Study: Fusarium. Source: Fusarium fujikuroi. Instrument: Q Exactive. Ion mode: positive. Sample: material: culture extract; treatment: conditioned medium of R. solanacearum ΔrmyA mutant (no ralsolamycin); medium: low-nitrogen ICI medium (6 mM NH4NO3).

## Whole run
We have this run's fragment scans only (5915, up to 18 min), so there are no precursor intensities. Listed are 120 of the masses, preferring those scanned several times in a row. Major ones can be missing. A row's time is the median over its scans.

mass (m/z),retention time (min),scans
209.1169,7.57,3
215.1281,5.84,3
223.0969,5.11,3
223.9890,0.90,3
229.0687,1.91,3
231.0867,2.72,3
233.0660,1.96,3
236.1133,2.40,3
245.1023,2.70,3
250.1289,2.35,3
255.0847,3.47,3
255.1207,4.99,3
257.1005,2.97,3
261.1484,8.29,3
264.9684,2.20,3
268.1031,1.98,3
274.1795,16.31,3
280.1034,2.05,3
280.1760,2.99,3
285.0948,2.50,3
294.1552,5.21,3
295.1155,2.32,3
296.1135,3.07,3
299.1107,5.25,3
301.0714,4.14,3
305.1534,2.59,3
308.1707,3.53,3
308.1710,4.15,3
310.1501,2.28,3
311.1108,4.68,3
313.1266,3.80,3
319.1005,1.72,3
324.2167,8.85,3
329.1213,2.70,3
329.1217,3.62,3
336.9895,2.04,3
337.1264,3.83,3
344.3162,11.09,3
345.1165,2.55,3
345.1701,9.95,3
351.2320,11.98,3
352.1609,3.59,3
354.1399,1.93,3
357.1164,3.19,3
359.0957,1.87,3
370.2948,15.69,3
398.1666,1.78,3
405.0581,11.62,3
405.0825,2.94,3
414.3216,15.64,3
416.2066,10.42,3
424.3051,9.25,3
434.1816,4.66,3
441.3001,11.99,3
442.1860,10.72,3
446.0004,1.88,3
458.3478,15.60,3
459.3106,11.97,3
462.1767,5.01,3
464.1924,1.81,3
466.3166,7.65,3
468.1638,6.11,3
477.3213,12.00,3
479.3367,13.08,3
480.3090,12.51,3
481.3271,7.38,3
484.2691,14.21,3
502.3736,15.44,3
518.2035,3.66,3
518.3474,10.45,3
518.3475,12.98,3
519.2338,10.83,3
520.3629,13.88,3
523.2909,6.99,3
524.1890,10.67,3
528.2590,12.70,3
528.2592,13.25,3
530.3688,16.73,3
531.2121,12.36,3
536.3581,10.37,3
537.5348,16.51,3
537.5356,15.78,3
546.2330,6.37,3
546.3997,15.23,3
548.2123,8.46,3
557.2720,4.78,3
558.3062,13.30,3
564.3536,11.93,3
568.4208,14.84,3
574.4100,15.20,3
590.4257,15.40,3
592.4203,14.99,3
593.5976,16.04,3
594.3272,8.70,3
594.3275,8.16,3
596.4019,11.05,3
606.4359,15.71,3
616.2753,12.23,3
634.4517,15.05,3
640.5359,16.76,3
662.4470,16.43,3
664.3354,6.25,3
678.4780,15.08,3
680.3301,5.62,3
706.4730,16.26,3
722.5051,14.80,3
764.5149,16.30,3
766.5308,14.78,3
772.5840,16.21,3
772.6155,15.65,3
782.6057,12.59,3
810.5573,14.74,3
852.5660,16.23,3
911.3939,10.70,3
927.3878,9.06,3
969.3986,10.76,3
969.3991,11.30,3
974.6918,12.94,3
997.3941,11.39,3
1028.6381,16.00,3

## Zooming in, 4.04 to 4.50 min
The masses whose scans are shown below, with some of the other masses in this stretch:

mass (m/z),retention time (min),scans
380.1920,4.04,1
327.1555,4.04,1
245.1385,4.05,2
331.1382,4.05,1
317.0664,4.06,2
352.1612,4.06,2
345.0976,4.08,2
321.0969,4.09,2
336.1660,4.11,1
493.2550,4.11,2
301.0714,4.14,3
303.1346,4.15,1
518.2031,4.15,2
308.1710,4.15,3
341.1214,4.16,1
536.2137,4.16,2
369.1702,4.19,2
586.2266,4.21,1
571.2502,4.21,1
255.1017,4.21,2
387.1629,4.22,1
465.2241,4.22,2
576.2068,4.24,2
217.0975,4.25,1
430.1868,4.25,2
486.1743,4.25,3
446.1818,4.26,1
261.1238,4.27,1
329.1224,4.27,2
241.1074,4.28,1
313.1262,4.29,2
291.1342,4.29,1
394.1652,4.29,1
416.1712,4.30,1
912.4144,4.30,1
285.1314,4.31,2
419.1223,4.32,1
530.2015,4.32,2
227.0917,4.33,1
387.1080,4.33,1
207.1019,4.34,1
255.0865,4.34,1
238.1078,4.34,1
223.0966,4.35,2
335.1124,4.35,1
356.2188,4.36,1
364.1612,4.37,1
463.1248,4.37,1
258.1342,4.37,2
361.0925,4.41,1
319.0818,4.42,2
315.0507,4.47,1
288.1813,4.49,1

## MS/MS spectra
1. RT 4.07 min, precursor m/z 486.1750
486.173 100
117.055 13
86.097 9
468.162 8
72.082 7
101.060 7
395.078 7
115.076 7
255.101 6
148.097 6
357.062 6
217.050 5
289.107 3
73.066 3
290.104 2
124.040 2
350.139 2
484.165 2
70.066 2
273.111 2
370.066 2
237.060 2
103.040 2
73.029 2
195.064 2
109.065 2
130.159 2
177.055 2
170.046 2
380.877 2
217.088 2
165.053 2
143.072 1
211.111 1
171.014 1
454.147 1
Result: Fragments with one fitting formula: 117.055 C5H9O3+, 115.076 C6H11O2+, 101.060 C5H9O2+, 86.097 C5H12N+, 72.082 C4H10N+. Commonly read as 86.097 (leucine or isoleucine immonium), though other structures fit.

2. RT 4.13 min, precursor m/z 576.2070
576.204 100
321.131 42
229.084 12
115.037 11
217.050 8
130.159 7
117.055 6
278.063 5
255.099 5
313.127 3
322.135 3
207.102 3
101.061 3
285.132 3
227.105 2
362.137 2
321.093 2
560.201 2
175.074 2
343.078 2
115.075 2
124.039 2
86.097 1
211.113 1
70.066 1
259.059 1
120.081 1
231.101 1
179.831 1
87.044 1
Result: Ranked ion formulas (unconfirmed): C25H36N3NaO9P+ 0.12. Fragments with one fitting formula: 130.159 C8H20N+, 117.055 C5H9O3+, 101.061 C5H9O2+.

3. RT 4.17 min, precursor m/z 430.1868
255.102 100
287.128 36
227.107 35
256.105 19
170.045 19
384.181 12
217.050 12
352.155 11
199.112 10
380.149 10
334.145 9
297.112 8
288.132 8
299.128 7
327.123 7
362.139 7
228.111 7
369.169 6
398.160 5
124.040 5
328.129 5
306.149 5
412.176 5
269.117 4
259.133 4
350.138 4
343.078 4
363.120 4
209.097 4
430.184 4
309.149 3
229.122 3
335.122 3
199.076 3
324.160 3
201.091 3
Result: Fragments: 287.128 C17H19O4+, 255.102 C16H15O3+. Ion C23H28NO7+, likely [M+H]+ of C23H27NO7; structure open. Estimated probability 0.82.

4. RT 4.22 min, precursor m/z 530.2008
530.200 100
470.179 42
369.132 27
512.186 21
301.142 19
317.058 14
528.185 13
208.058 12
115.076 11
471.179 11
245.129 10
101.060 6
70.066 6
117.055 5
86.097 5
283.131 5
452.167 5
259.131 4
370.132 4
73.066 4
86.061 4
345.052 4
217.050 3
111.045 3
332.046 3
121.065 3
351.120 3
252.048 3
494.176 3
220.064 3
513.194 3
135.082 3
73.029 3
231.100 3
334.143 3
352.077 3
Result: Assigned product ions: 470.179 C23H29NNaO8+, 369.132 C19H22NaO6+, 301.142 C16H22NaO4+, 208.058 C8H11NNaO4+. Ion C25H33NNaO10+, likely [M+Na]+ of C25H33NO10; structure open. Estimated probability 0.74.

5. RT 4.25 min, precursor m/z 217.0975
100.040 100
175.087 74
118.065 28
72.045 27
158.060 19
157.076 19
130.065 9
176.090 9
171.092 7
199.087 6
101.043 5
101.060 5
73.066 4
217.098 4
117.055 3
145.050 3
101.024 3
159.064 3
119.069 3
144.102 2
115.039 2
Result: Assigned ions: 175.087 C10H11N2O+, 100.040 C4H6NO2+. Ion formula C12H13N2O2+; adduct and structure open. Estimated probability 1.00. Class: Indoles and derivatives.

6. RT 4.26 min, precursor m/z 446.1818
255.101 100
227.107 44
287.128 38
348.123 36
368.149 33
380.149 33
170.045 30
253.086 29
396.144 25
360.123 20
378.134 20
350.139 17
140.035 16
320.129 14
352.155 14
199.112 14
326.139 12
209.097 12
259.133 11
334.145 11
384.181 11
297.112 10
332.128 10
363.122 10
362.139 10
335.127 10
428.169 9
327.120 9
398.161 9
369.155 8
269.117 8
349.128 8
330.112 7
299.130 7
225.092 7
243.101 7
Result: Likely calcium adduct ion: CaC17H32N3O8+. Estimated probability 0.58.

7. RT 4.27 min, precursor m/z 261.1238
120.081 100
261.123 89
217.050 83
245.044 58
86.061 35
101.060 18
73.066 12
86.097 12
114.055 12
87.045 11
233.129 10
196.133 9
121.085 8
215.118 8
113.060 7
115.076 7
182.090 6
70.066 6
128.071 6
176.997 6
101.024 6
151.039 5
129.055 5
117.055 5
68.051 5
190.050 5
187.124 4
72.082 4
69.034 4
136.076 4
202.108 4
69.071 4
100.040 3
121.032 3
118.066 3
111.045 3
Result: Ion C14H17N2O3+, likely [M+H]+ of C14H16N2O3; structure open. A better scan would help confirm this. Estimated probability 0.78.
Possible structures for C14H16N2O3 [M+H]+ (probability):
  cyclo(Phe-4-Hyp), O=C1C(Cc2ccccc2)N=C(O)C2CC(O)CN12 23%
  cyclo(-L-Phe-D-6-Hyp), O=C1C(Cc2ccccc2)N=C(O)C2(O)CCCN12 21%
  other 56%

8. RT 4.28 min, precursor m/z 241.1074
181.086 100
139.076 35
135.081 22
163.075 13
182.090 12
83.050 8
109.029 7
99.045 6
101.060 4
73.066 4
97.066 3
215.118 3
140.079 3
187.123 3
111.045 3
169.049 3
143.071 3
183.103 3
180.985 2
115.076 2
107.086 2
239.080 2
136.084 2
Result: Assigned product ions: 181.086 C10H13O3+, 139.076 C8H11O2+, 135.081 C9H11O+. Tentative composition C12H17O5+. Estimated probability 0.61.

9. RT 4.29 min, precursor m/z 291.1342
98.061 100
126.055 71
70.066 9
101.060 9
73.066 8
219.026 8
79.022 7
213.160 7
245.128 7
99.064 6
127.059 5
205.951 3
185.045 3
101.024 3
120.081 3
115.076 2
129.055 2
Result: Peaks explained: 126.055 C6H8NO2+, 98.061 C5H8NO+, 70.066 C4H8N+. Ion C15H19N2O4+, likely [M+H]+ of C15H18N2O4; structure open. Estimated probability 0.94. Class: Carboxylic acids and derivatives.
Possible structures for C15H18N2O4 [M+H]+ (probability):
  O=CN1CCCC1C(=O)NC(Cc1ccccc1)C(=O)O (in silico) 13%
  O=C(CN1CCCC1=O)NC(Cc1ccccc1)C(=O)O 5%
  other 82%

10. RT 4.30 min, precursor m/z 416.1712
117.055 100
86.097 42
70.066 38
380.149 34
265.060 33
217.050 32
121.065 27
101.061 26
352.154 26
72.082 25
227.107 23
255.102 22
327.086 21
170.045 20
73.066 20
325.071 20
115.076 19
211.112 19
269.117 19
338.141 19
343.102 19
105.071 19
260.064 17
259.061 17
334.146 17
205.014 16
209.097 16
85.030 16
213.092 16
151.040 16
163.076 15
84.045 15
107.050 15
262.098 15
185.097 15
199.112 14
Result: Mass differences fit C8H13NO5 to 213.092. Fragments with one fitting formula: 121.065 C8H9O+, 117.055 C5H9O3+, 115.076 C6H11O2+, 101.061 C5H9O2+, 86.097 C5H12N+. Commonly read as 86.097 (leucine or isoleucine immonium), though other structures fit.

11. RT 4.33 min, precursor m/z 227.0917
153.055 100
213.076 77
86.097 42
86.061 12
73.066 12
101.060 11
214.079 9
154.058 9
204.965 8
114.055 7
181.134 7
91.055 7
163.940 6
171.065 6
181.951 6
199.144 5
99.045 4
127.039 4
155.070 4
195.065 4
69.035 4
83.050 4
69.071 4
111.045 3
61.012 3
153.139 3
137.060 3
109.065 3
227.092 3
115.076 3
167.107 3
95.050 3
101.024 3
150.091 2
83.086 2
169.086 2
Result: Fragments with one fitting formula: 101.060 C5H9O2+, 91.055 C7H7+, 86.061 C4H8NO+.

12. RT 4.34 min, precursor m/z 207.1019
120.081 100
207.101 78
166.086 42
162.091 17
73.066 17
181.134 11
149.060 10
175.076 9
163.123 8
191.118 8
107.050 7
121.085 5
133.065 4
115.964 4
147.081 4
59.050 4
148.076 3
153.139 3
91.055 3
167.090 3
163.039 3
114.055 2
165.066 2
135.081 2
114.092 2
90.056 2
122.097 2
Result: Fragments with one fitting formula: 107.050 C7H7O+.

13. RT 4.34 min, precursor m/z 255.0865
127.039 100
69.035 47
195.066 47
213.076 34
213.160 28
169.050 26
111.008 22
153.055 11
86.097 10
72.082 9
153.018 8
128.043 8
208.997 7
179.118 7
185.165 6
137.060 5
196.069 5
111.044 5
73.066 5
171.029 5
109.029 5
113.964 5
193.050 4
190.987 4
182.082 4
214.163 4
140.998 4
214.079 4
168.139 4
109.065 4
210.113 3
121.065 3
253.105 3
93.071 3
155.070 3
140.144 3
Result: Assigned ions: 213.076 C10H13O5+, 195.066 C10H11O4+, 169.050 C8H9O4+, 127.039 C6H7O3+, 111.008 C5H3O3+, 69.035 C4H5O+. Ion C12H15O6+, likely [M+H]+ of C12H14O6; structure open. Estimated probability 0.98.

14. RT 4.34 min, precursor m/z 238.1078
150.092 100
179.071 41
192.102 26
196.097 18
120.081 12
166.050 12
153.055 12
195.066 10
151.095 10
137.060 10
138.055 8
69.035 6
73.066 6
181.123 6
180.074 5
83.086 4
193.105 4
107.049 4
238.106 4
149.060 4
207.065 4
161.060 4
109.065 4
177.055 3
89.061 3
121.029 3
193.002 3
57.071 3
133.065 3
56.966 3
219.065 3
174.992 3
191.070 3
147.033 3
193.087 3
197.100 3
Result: Assigned ions: 179.071 C10H11O3+, 150.092 C9H12NO+. Formula C12H15NO4, ion [M+H]+. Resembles N-Acetyl-O-methyltyrosine (COc1ccc(CC(NC(C)=O)C(=O)O)cc1) but not peak for peak; possibly an isomer. Belongs to Organic acids and derivatives / Carboxylic acids and derivatives.

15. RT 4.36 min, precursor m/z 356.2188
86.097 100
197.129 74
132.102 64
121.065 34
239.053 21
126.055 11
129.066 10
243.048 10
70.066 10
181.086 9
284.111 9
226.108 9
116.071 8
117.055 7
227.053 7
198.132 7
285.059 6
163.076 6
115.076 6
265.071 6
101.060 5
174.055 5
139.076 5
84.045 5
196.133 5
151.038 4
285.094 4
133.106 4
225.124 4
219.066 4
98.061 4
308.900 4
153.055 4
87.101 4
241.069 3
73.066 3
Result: Assigned product ions: 197.129 C10H17N2O2+, 132.102 C6H14NO2+, 129.066 C5H9N2O2+, 126.055 C6H8NO2+, 121.065 C8H9O+, 86.097 C5H12N+. Ion formula C17H30N3O5+; adduct and structure open. Estimated probability 1.00.

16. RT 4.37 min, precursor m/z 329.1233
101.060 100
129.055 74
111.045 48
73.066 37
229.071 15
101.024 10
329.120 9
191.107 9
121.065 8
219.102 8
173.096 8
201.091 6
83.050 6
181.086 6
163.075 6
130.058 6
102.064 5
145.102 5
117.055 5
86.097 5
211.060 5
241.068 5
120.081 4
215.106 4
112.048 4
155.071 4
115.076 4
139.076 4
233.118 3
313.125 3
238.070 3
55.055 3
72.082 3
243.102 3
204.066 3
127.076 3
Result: Fragment formulas: 129.055 C6H9O3+, 111.045 C6H7O2+, 101.060 C5H9O2+, 73.066 C4H9O+. Tentative composition C15H21O8+. Estimated probability 0.53.

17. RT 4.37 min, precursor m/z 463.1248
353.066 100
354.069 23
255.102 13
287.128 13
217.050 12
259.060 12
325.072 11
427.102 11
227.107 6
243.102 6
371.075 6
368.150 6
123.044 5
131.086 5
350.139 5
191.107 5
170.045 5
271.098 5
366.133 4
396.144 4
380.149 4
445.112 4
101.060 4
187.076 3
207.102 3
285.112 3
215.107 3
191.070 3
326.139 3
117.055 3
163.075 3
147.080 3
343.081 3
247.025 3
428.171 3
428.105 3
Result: Fragments with one fitting formula: 131.086 C10H11+, 123.044 C7H7O2+.

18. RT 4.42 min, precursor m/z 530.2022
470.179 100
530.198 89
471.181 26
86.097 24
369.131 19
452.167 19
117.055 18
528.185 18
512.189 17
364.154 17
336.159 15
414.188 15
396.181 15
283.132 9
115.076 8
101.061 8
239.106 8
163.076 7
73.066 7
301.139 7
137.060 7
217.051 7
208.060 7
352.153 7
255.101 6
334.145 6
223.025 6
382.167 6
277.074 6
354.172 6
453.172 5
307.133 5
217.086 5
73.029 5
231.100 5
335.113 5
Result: Fragments with one fitting formula: 117.055 C5H9O3+, 115.076 C6H11O2+, 101.061 C5H9O2+, 86.097 C5H12N+, 73.066 C4H9O+. Commonly read as 86.097 (leucine or isoleucine immonium), though other structures fit.

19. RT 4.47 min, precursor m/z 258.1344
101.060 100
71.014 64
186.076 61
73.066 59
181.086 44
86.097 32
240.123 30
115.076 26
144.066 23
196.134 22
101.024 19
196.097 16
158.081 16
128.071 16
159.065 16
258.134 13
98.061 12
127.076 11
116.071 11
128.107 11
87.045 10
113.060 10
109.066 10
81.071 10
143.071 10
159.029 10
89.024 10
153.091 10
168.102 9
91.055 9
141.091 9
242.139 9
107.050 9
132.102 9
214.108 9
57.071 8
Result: Assigned product ions: 101.060 C5H9O2+, 71.014 C3H3O2+. Tentative composition C12H20NO5+. Estimated probability 0.71.

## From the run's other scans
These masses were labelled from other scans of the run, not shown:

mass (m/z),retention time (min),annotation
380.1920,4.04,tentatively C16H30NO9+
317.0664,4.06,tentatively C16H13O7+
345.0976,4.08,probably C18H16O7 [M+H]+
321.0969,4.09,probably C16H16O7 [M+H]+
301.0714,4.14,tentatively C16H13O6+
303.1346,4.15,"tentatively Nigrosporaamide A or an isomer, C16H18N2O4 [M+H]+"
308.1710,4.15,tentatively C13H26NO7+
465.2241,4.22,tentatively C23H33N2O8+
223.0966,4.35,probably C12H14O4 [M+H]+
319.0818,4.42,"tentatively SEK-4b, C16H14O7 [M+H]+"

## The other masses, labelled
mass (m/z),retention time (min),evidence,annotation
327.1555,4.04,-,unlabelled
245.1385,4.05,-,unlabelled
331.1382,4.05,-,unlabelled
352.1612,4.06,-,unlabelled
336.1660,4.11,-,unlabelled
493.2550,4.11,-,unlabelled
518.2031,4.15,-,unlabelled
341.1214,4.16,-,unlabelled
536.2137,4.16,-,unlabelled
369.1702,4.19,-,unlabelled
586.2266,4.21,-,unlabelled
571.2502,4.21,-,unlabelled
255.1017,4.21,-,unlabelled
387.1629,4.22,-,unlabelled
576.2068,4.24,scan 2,unlabelled
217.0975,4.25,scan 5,C12H13N2O2+
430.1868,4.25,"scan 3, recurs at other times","probably C23H27NO7 [M+H]+ (perhaps background, or a peak's tail)"
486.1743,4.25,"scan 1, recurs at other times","unlabelled (perhaps background, or a peak's tail)"
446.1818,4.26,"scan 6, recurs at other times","probably a calcium adduct ion (perhaps background, or a peak's tail)"
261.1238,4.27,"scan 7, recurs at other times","probably C14H16N2O3 [M+H]+ (perhaps background, or a peak's tail)"
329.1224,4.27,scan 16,tentatively C15H21O8+
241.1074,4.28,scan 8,tentatively C12H17O5+
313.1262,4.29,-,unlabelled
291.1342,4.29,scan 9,probably C15H18N2O4 [M+H]+
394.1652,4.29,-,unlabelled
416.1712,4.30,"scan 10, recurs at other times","unlabelled (perhaps background, or a peak's tail)"
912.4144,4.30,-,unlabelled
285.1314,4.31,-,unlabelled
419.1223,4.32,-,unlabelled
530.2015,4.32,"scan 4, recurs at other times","probably C25H33NO10 [M+Na]+ (perhaps background, or a peak's tail)"
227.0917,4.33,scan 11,unlabelled
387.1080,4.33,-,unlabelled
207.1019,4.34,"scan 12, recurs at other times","unlabelled (perhaps background, or a peak's tail)"
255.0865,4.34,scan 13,probably C12H14O6 [M+H]+
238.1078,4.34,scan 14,"tentatively N-Acetyl-O-methyltyrosine or an isomer, C12H15NO4 [M+H]+"
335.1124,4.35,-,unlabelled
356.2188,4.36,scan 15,C17H30N3O5+
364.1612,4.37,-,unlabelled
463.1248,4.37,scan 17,unlabelled
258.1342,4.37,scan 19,tentatively C12H20NO5+
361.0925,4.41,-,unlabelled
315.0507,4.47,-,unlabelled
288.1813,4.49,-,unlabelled